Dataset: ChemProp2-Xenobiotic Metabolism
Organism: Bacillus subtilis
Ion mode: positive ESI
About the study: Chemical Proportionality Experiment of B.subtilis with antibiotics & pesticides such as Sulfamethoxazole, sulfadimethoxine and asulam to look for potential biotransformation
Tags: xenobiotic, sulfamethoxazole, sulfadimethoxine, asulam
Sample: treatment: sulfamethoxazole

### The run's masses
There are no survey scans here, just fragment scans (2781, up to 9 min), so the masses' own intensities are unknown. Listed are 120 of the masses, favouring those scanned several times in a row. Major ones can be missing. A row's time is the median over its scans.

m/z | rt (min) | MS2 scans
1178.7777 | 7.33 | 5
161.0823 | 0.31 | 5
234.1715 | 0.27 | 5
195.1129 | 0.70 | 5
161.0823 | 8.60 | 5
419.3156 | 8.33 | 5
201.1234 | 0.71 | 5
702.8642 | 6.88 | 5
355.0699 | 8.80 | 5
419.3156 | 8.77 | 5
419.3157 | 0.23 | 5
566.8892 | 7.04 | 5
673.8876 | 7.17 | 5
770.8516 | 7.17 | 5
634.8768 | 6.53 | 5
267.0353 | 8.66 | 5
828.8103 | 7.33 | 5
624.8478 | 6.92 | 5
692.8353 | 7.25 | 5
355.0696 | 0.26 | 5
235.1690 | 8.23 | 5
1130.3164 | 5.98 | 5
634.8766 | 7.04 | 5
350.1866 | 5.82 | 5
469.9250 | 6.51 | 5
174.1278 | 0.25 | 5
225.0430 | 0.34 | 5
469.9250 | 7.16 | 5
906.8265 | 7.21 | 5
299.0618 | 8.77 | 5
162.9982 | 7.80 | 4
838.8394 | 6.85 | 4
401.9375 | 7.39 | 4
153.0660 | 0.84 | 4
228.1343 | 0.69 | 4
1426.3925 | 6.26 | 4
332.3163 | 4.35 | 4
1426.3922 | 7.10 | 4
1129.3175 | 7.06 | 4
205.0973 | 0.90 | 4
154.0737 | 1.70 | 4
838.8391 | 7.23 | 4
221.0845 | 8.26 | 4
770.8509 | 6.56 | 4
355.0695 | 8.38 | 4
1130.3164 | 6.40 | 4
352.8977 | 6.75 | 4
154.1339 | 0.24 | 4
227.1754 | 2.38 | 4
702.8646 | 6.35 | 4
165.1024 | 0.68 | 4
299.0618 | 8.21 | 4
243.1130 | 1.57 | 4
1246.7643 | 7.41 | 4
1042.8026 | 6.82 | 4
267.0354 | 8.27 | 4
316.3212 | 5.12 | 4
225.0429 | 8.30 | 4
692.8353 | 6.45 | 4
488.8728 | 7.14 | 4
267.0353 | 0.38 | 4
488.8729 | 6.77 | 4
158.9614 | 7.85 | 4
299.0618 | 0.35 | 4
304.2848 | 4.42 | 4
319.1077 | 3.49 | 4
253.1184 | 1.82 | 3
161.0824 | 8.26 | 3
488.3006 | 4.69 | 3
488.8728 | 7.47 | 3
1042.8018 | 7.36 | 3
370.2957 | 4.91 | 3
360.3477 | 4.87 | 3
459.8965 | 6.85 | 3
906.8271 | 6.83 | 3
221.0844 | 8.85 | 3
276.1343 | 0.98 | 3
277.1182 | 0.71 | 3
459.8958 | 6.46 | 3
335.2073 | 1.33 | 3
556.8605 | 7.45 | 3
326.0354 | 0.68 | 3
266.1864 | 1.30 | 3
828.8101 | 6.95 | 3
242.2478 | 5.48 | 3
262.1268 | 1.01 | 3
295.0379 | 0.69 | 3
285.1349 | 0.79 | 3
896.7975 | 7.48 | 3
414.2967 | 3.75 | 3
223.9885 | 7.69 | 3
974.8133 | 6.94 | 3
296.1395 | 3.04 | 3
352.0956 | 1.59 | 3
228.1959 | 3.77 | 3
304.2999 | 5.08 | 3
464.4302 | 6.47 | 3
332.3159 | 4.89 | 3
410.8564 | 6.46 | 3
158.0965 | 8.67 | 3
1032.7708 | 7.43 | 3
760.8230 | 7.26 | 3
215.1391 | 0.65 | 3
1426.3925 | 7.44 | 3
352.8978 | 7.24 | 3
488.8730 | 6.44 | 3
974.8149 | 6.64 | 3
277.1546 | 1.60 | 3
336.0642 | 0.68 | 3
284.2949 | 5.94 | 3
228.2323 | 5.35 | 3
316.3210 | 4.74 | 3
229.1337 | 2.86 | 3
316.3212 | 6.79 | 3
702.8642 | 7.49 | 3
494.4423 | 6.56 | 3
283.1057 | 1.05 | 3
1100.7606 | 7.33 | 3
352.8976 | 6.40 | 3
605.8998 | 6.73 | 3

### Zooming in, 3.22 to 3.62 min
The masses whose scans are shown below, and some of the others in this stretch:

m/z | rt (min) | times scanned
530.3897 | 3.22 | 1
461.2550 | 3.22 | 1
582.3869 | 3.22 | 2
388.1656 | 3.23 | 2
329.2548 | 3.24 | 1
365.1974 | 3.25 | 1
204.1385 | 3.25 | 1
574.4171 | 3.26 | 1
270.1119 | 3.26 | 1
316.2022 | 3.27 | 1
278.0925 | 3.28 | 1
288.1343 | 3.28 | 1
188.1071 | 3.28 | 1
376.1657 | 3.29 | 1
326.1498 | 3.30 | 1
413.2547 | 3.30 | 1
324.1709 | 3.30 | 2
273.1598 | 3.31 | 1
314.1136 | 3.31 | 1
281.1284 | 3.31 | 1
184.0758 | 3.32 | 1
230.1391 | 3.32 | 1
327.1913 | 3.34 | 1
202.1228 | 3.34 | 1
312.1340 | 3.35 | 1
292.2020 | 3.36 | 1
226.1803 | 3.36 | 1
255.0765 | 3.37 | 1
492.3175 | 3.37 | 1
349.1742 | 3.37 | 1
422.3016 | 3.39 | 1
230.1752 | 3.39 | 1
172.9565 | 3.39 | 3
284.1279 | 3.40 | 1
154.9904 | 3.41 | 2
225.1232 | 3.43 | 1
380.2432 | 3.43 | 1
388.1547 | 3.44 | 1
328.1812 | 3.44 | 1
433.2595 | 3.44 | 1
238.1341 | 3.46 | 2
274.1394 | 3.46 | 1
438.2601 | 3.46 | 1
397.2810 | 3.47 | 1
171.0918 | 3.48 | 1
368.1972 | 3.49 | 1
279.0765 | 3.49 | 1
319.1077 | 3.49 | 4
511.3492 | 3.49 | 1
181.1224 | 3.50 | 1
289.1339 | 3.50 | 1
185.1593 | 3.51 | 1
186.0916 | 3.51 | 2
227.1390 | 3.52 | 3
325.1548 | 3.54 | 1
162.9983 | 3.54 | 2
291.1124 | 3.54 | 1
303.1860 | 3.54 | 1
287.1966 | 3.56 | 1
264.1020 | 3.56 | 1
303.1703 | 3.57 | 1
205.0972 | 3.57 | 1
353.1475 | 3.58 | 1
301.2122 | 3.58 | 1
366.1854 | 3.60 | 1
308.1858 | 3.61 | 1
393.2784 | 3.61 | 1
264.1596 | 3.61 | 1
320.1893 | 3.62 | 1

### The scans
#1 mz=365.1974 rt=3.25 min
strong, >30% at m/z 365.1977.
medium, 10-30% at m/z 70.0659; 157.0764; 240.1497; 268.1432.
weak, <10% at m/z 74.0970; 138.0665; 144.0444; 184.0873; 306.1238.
Ion C21H25N4O2+, likely [M+H]+ of C21H24N4O2; structure open.
Peaks: 70.0659 C4H8N+; 74.0970 C4H12N+; 138.0665 C6H8N3O+; 144.0444 C9H6NO+; 157.0764 C10H9N2+; 184.0873 C11H10N3+; 240.1497 C15H18N3+; 306.1238 C18H16N3O2+ (C3H9N lost); 365.1977 precursor

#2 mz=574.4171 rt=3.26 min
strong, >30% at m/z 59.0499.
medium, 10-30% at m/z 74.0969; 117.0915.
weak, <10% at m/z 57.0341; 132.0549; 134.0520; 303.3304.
Ion C27H60NO11+, likely [M+NH4]+ of C27H56O11; structure open.
Peaks: 57.0341 C3H5O+; 59.0499 C3H7O+; 117.0915 C6H13O2+
Possible structures for C27H56O11 [M+NH4]+ (probability): CC(O)COC(C)COC(C)COC(C)COC(C)COC(C)COC(C)COC(C)COC(CO)CO (in silico) 0.09; CC(CO)OCC(C)OCC(C)OCC(C)OCC(C)OCC(C)OCC(C)OCCOCCOCCO (in silico) 0.03; other 0.88

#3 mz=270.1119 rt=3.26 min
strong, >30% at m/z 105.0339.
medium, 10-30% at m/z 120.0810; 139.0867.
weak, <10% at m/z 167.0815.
Likely N-Benzoyl-l-phenylalanine, O=C(NC(Cc1ccccc1)C(=O)O)c1ccccc1 (C16H15NO3, [M+H]+).
Peaks: 105.0339 C7H5O+ benzoyl; 120.0810 C8H10N+ phenylalanine immonium
Possible structures for C16H15NO3 [M+H]+ (probability): N-Benzoyl-l-phenylalanine, O=C(NC(Cc1ccccc1)C(=O)O)c1ccccc1 0.87; other 0.13

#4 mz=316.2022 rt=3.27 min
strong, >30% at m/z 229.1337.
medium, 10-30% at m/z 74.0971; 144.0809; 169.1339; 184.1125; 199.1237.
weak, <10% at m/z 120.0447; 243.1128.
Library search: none. Formula candidates: C18H26N3O2+, score 0.60. The first would be C18H25N3O2 as [M+H]+. Under C18H26N3O2+: peaks explained: 243.1128 C14H15N2O2+, 229.1337 C14H17N2O+, 199.1237 C13H15N2+, 184.1125 C13H14N+, 169.1339 C9H17N2O+, 144.0809 C10H10N+, 120.0447 C7H6NO+, 74.0971 C4H12N+.

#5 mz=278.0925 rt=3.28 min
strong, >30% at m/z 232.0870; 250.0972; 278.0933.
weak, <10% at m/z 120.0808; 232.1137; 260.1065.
The ion is C16H12N3O2+.
Peaks: 232.0870 C15H10N3+ (CH2O2 lost); 250.0972 C15H12N3O+ (CO lost); 278.0933 precursor
Possible structures for C16H11N3O2 [M+H]+ (probability): 2-indolo[3,2-b]quinoxalin-6-ylacetic acid, O=C(O)Cn1c2ccccc2c2nc3ccccc3nc21 0.18; 2,6-dipyridin-2-ylpyridine-4-carboxylic acid, O=C(O)c1cc(-c2ccccn2)nc(-c2ccccn2)c1 0.11; Indirubin-3'-monoxime, O=Nc1c(-c2c(O)[nH]c3ccccc23)[nH]c2ccccc12 0.03; other 0.68

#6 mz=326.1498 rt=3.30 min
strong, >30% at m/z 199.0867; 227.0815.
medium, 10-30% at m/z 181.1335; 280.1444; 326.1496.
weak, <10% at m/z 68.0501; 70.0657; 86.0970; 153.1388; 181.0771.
Likely Cc1nc(C(=O)NC(C(=O)O)C(C)C)cc2c1[nH]c1ccccc12 (C18H19N3O3, [M+H]+).
Peaks: 68.0501 C4H6N+; 70.0657 C4H8N+; 86.0970 C5H12N+; 181.0771 C12H9N2+ (*c1cc2c([nH]c3ccccc32)c(C)n1); 199.0867 C12H11N2O+; 227.0815 C13H11N2O2+ (C5H9NO lost); 280.1444 C17H18N3O+ (CH2O2 lost); 326.1496 precursor
Possible structures for C18H19N3O3 [M+H]+ (probability): Cc1nc(C(=O)NC(C(=O)O)C(C)C)cc2c1[nH]c1ccccc12 0.74; other 0.26

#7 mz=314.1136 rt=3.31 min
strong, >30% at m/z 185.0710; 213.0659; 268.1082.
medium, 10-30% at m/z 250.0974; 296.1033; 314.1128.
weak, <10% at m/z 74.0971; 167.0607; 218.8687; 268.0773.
[M+H]+ of C16H15N3O4; best candidate, uncertain: CC(O)C(NC(=O)c1cc2c(cn1)[nH]c1ccccc12)C(=O)O.
Peaks: 167.0607 C11H7N2+; 185.0710 C11H9N2O+; 213.0659 C12H9N2O2+; 250.0974 C15H12N3O+ (CH2O2 + H2O lost); 268.1082 C15H14N3O2+ (CH2O2 lost); 296.1033 C16H14N3O3+ (H2O lost); 314.1128 precursor
Possible structures for C16H15N3O4 [M+H]+ (probability): CC(O)C(NC(=O)c1cc2c(cn1)[nH]c1ccccc12)C(=O)O 0.65; other 0.35

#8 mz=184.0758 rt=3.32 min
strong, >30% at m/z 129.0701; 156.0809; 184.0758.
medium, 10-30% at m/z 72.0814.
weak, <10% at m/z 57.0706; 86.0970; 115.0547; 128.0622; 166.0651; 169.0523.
The ion is C12H10NO+.
Peaks: 115.0547 C9H7+ (C3H3NO lost); 129.0701 C10H9+ (C2HNO lost); 156.0809 C11H10N+ (CO lost); 166.0651 C12H8N+ (H2O lost); 169.0523 C11H7NO+•; 184.0758 precursor

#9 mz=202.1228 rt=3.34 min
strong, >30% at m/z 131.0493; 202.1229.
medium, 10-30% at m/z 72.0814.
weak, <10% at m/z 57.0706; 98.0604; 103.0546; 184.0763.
Likely 1-Cinnamoylpyrrolidine, O=C(C=Cc1ccccc1)N1CCCC1 (C13H15NO, [M+H]+).
Peaks: 57.0706 C4H9+; 72.0814 C4H10N+ (*N1CCCC1); 98.0604 C5H8NO+ (*C(=O)N1CCCC1); 103.0546 C8H7+ (*C=Cc1ccccc1); 131.0493 C9H7O+ (*C(=O)C=Cc1ccccc1); 202.1229 precursor
Possible structures for C13H15NO [M+H]+ (probability): 1-Cinnamoylpyrrolidine, O=C(C=Cc1ccccc1)N1CCCC1 0.80; other 0.20

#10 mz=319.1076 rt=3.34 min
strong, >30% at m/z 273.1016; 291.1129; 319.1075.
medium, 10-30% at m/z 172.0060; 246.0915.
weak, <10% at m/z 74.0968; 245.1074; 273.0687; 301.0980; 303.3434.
Ion C19H15N2O3+, likely [M+H]+ of C19H14N2O3; structure open.

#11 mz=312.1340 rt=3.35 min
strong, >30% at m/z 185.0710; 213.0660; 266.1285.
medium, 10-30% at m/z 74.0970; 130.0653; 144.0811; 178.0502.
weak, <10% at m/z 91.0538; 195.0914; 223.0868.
Likely CC(C)C(NC(=O)c1cc2c(cn1)[nH]c1ccccc12)C(=O)O (C17H17N3O3, [M+H]+).
Peaks: 91.0538 C7H7+; 130.0653 C9H8N+; 144.0811 C10H10N+; 178.0502 C9H8NO3+; 185.0710 C11H9N2O+; 195.0914 C13H11N2+; 213.0660 C12H9N2O2+ (C5H9NO lost); 223.0868 C14H11N2O+ (C3H7NO2 lost); 266.1285 C16H16N3O+ (CH2O2 lost)
Possible structures for C17H17N3O3 [M+H]+ (probability): CC(C)C(NC(=O)c1cc2c(cn1)[nH]c1ccccc12)C(=O)O 0.75; other 0.25

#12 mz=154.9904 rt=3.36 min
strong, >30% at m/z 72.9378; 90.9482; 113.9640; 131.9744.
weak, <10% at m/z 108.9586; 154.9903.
Likely inorganic or metal-containing ion.

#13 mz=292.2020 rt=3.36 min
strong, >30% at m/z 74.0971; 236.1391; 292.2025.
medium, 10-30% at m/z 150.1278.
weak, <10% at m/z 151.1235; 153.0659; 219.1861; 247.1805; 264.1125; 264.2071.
Ion formula probably C16H26N3O2+.
Peaks: 74.0971 C4H12N+; 150.1278 C10H16N+; 151.1235 C9H15N2+; 153.0659 C7H9N2O2+; 219.1861 C14H23N2+ (C2H3NO2 lost); 236.1391 C12H18N3O2+ (C4H8 lost); 247.1805 C15H23N2O+ (CH3NO lost); 264.2071 C15H26N3O+ (CO lost); 292.2025 precursor

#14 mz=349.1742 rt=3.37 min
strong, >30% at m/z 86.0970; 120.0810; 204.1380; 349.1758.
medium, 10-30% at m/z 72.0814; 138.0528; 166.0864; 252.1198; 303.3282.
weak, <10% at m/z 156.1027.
Ion C16H26N2NaO5+, likely [M+Na]+ of C16H26N2O5; structure open. Likely class: Carboxylic acids and derivatives. Another ion of the same compound would help confirm this.
Peaks: 72.0814 C4H10N+; 86.0970 C5H12N+; 120.0810 C8H10N+; 138.0528 C5H9NNaO2+; 156.1027 C8H14NO2+; 166.0864 C9H12NO2+; 204.1380 C13H18NO+; 349.1758 precursor

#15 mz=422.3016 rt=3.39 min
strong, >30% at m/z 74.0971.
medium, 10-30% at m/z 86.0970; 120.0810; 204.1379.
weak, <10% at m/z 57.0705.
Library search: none. No confident formula. Low-mass fragments fit 120.0810 C8H10N+, 86.0970 C5H12N+. Possible markers: 86.0970 (leucine or isoleucine immonium).

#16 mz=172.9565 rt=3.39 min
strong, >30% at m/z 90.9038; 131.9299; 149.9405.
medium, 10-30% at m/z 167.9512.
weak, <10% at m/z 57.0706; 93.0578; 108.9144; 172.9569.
Likely inorganic or metal-containing ion.

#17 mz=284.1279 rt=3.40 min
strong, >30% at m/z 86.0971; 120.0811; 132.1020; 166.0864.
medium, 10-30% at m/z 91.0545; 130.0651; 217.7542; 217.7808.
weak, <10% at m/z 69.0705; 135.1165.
[M+H]+ of C17H17NO3; best candidate, uncertain: O=C(Cc1ccccc1)NC(Cc1ccccc1)C(=O)O.
Peaks: 69.0705 C5H9+; 86.0971 C5H12N+; 91.0545 C7H7+; 120.0811 C8H10N+; 130.0651 C9H8N+; 166.0864 C9H12NO2+
Possible structures for C17H17NO3 [M+H]+ (probability): O=C(Cc1ccccc1)NC(Cc1ccccc1)C(=O)O 0.67; other 0.33

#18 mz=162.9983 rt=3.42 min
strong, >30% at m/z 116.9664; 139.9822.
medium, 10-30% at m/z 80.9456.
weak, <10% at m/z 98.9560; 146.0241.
Likely inorganic or metal-containing ion.

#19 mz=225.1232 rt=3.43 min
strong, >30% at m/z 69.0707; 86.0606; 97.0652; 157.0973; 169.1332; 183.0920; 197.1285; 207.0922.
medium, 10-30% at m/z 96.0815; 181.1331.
The ion is C11H17N2O3+. This scan alone may not settle the call.
Peaks: 69.0707 C5H9+; 86.0606 C4H8NO+; 96.0815 C6H10N+; 97.0652 C6H9O+; 157.0973 C7H13N2O2+ (C4H4O lost); 169.1332 C9H17N2O+ (C2O2 lost); 181.1331 C10H17N2O+ (CO2 lost); 197.1285 C10H17N2O2+ (CO lost)

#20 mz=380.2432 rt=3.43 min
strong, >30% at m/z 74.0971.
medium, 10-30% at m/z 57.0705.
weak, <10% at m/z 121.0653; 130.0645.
Ion formula probably C21H34NO5+.
Peaks: 57.0705 C4H9+; 74.0971 C4H12N+; 121.0653 C8H9O+; 130.0645 C9H8N+

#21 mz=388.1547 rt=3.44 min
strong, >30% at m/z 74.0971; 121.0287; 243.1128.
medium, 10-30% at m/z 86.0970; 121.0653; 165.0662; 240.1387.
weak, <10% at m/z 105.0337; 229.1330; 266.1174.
Ion formula probably C24H22NO4+.
Peaks: 74.0971 C4H12N+; 86.0970 C5H12N+; 105.0337 C7H5O+; 121.0287 C7H5O2+; 121.0653 C8H9O+; 240.1387 C16H18NO+; 266.1174 C17H16NO2+

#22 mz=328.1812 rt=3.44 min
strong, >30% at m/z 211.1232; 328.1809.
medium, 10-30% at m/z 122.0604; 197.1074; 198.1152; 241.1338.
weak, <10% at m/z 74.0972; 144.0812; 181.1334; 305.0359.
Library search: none. No confident formula. Low-mass fragments fit 144.0812 C10H10N+, 122.0604 C7H8NO+.

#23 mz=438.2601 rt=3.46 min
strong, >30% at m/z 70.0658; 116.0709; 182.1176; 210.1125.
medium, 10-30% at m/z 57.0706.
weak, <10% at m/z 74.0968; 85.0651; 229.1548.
Ion C22H36N3O6+, likely [M+H]+ of C22H35N3O6; structure open. Likely class: Polypeptides.
Peaks: 57.0706 C4H9+; 70.0658 C4H8N+; 74.0968 C4H12N+; 85.0651 C5H9O+; 116.0709 C5H10NO2+; 182.1176 C10H16NO2+; 210.1125 C11H16NO3+; 229.1548 C11H21N2O3+

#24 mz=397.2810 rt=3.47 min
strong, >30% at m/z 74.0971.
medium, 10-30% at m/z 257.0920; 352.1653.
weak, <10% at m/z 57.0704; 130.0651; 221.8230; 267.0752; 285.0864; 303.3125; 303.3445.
[M+NH4]+ of C20H33N3O4; best candidate, uncertain: Celiprolol, CCN(CC)C(=O)Nc1ccc(OCC(O)CNC(C)(C)C)c(C(C)=O)c1.
Peaks: 57.0704 C4H9+; 74.0971 C4H12N+; 130.0651 C9H8N+
Possible structures for C20H33N3O4 [M+NH4]+ (probability): Celiprolol, CCN(CC)C(=O)Nc1ccc(OCC(O)CNC(C)(C)C)c(C(C)=O)c1 0.67; other 0.33

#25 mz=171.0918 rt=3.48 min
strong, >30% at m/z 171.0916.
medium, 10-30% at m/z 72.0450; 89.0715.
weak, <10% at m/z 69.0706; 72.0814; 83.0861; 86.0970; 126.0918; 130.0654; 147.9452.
The ion is C11H11N2+. Possibly formed in the source.

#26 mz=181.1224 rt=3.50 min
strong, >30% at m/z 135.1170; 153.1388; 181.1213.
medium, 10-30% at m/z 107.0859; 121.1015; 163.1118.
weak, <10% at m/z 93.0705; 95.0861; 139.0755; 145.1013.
[M+H]+ of C11H16O2; best candidate, uncertain: Dihydroactinidiolide, CC1(C)CCCC2(C)OC(=O)C=C12. Likely class: Benzofurans.
Peaks: 93.0705 C7H9+ (C4H8O2 lost); 95.0861 C7H11+ (C4H6O2 lost); 107.0859 C8H11+ (C3H6O2 lost); 121.1015 C9H13+ (C2H4O2 lost); 135.1170 C10H15+ (CH2O2 lost); 139.0755 C8H11O2+ (C3H6 lost); 145.1013 C11H13+ (2 H2O lost); 163.1118 C11H15O+ (H2O lost); 181.1213 precursor
Possible structures for C11H16O2 [M+H]+ (probability): Dihydroactinidiolide, CC1(C)CCCC2(C)OC(=O)C=C12 0.57; 2-(3,3-dimethyl-2-bicyclo[2.2.1]heptanylidene)acetic acid, CC1(C)C(=CC(=O)O)C2CCC1C2 0.03; other 0.40

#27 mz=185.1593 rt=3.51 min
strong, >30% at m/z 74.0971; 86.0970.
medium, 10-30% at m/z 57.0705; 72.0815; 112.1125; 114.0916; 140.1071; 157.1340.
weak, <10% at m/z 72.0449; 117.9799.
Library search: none. No confident formula.

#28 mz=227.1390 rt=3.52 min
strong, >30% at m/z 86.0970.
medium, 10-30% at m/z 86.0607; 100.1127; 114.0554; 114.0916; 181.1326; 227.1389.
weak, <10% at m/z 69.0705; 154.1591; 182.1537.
Ion C11H19N2O3+, likely [M+H]+ of C11H18N2O3; structure open.
Peaks: 69.0705 C5H9+; 86.0607 C4H8NO+; 86.0970 C5H12N+; 100.1127 C6H14N+; 114.0554 C5H8NO2+; 114.0916 C6H12NO+; 227.1389 precursor
Possible structures for C11H18N2O3 [M+H]+ (probability): cyclo(L-Leu-L-4-Hyp), CC(C)CC1NC(=O)C2CC(O)CN2C1=O 0.15; CC(C)CC1NC(=O)C2C(O)CCN2C1=O 0.11; CCC(C)C1NC(=O)C2CC(O)CN2C1=O 0.06; CCC(C)C1NC(=O)C2C(O)CCN2C1=O 0.04; CC(C)CC1N=C(O)C2CCC(O)N2C1=O 0.03; other 0.61

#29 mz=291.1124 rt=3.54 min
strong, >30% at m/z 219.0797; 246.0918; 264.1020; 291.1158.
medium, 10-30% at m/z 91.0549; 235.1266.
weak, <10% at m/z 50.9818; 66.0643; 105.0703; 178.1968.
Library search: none. Formula candidates: C10H19N4O4S+, score 0.75. The first would be C10H18N4O4S as [M+H]+. Under C10H19N4O4S+: fragments: 264.1020 C9H18N3O4S+, 246.0918 C9H16N3O3S+, 219.0797 C8H15N2O3S+, 105.0703 C8H9+, 91.0549 C7H7+. Mass differences fit HCN to 264.1020, CH3NO to 246.0918.

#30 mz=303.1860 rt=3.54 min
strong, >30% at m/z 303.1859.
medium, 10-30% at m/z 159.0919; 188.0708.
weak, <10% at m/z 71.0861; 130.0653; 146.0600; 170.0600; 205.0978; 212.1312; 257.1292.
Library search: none. No confident formula. Low-mass fragments fit 159.0919 C10H11N2+, 130.0653 C9H8N+, 71.0861 C5H11+. Possible markers: 159.0919 (tryptophan immonium), 130.0653 (indole methylene).

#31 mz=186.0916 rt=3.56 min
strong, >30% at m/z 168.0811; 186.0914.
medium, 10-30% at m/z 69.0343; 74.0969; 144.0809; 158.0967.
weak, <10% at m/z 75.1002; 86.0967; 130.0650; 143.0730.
Ion C12H12NO+, likely [M+H]+ of C12H11NO; structure open.
Peaks: 69.0343 C4H5O+; 130.0650 C9H8N+ (C3H4O lost); 143.0730 C10H9N+•; 144.0809 C10H10N+ (C2H2O lost); 158.0967 C11H12N+ (CO lost); 168.0811 C12H10N+ (H2O lost); 186.0914 precursor

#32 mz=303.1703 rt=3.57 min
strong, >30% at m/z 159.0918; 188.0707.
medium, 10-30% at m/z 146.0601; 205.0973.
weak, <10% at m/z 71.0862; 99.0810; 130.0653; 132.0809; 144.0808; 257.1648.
Ion C17H23N2O3+, likely [M+H]+ of C17H22N2O3; structure open. Likely class: Carboxylic acids and derivatives.
Peaks: 71.0862 C5H11+; 99.0810 C6H11O+; 130.0653 C9H8N+; 132.0809 C9H10N+; 144.0808 C10H10N+; 146.0601 C9H8NO+; 159.0918 C10H11N2+; 188.0707 C11H10NO2+; 205.0973 C11H13N2O2+ (C6H10O lost); 257.1648 C16H21N2O+ (CH2O2 lost)
Possible structures for C17H22N2O3 [M+H]+ (probability): 2-(hexanoylamino)-3-(1H-indol-3-yl)propanoic acid, CCCCCC(=O)NC(Cc1c[nH]c2ccccc12)C(=O)O (in silico) 0.09; 3-(1H-indol-3-yl)-2-(3-methylpentanoylamino)propanoic acid, CCC(C)CC(=O)NC(Cc1c[nH]c2ccccc12)C(=O)O 0.08; CC(C)C(C)C(=O)NC(Cc1c[nH]c2ccccc12)C(=O)O 0.07; other 0.76

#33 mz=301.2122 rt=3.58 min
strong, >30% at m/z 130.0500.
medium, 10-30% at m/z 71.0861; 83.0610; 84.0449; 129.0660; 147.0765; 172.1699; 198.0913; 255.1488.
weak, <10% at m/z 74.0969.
Putatively Gln-C10:0 (C15H28N2O4, [M+H]+): CCCCCCCCCC(=O)NC(CCC(N)=O)C(=O)O A positional isomer or stereoisomer could give the same spectrum.
Peaks: 71.0861 C5H11+ (*CCCCC); 83.0610 C4H7N2+; 84.0449 C4H6NO+; 129.0660 C5H9N2O2+; 130.0500 C5H8NO3+ (*C(CCC(N)=O)C(=O)O); 147.0765 C5H11N2O3+ (*NC(CCC(N)=O)C(=O)O); 172.1699 C10H22NO+ (*NC(=O)CCCCCCCCC)

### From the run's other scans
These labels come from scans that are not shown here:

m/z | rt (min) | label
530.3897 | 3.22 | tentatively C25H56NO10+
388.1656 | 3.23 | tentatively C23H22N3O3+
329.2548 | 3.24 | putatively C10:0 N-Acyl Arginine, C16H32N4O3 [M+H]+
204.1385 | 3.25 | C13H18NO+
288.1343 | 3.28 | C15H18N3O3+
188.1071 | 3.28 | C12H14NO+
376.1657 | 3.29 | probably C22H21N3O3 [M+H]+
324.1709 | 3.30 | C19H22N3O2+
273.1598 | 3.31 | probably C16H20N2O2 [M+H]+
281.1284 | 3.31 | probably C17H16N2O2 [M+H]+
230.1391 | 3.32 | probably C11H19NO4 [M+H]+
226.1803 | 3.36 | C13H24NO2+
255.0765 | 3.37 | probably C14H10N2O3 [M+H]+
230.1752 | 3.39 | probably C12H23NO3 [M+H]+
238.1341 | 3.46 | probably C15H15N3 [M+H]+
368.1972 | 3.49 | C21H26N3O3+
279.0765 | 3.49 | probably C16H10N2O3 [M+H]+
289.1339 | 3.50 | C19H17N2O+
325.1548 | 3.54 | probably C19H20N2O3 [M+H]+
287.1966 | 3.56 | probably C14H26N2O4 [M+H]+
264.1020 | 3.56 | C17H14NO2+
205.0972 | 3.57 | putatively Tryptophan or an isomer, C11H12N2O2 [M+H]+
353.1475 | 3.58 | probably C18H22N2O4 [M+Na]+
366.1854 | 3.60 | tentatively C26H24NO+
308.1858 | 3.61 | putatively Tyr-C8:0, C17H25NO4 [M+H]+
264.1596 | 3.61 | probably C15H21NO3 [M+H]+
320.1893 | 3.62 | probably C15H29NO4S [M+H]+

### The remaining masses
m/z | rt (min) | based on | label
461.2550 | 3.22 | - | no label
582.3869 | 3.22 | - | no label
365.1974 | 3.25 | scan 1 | probably C21H24N4O2 [M+H]+
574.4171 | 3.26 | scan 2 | probably C27H56O11 [M+NH4]+
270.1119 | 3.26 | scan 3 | likely N-Benzoyl-l-phenylalanine, C16H15NO3 [M+H]+
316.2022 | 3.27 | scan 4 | no label
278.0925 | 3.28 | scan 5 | C16H12N3O2+
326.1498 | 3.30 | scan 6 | likely Cc1nc(C(=O)NC(C(=O)O)C(C)C)cc2c1[nH]c1ccccc12, C18H19N3O3 [M+H]+
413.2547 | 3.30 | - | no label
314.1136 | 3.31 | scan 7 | tentatively CC(O)C(NC(=O)c1cc2c(cn1)[nH]c1ccccc12)C(=O)O, C16H15N3O4 [M+H]+
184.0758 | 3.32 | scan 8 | C12H10NO+
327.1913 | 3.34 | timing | probably [M+H]+ of the molecule that gives 349.1742 (C16H26N2O5)
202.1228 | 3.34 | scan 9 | likely 1-Cinnamoylpyrrolidine, C13H15NO [M+H]+
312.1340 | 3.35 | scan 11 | likely CC(C)C(NC(=O)c1cc2c(cn1)[nH]c1ccccc12)C(=O)O, C17H17N3O3 [M+H]+
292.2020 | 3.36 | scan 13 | tentatively C16H26N3O2+
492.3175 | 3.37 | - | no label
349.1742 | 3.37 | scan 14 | probably C16H26N2O5 [M+Na]+
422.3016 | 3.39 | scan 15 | no label
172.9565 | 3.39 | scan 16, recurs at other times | probably an inorganic or metal-containing ion (perhaps background, or a peak's tail)
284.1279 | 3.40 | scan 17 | tentatively O=C(Cc1ccccc1)NC(Cc1ccccc1)C(=O)O, C17H17NO3 [M+H]+
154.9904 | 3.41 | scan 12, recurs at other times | probably an inorganic or metal-containing ion (perhaps background, or a peak's tail)
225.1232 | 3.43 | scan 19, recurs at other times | probably C11H17N2O3+ (perhaps background, or a peak's tail)
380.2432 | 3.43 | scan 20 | tentatively C21H34NO5+
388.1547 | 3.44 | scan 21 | tentatively C24H22NO4+
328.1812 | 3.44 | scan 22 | no label
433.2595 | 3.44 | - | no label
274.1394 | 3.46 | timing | probably [M+2Na-H]+ of the molecule that gives 230.1752 (C12H23NO3)
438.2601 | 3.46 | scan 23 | probably C22H35N3O6 [M+H]+
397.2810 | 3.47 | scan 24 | tentatively Celiprolol, C20H33N3O4 [M+NH4]+
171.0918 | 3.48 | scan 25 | probably C11H11N2+
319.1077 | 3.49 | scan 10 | probably C19H14N2O3 [M+H]+
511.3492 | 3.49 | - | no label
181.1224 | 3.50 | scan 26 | tentatively Dihydroactinidiolide, C11H16O2 [M+H]+
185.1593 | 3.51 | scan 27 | no label
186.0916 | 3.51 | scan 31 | probably C12H11NO [M+H]+
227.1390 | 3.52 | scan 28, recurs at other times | probably C11H18N2O3 [M+H]+ (perhaps background, or a peak's tail)
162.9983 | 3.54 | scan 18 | probably an inorganic or metal-containing ion
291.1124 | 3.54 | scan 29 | no label
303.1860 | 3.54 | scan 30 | no label
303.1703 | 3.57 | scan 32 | probably C17H22N2O3 [M+H]+
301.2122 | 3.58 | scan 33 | putatively Gln-C10:0, C15H28N2O4 [M+H]+
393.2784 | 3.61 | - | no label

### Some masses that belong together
- At 3.37 min, 2 masses probably come from one molecule, C16H26N2O5: 349.1742 [M+Na]+ and 327.1913 [M+H]+.
- At 3.39 min, 2 masses probably come from one molecule, C12H23NO3: 230.1752 [M+H]+ and 274.1394 [M+2Na-H]+.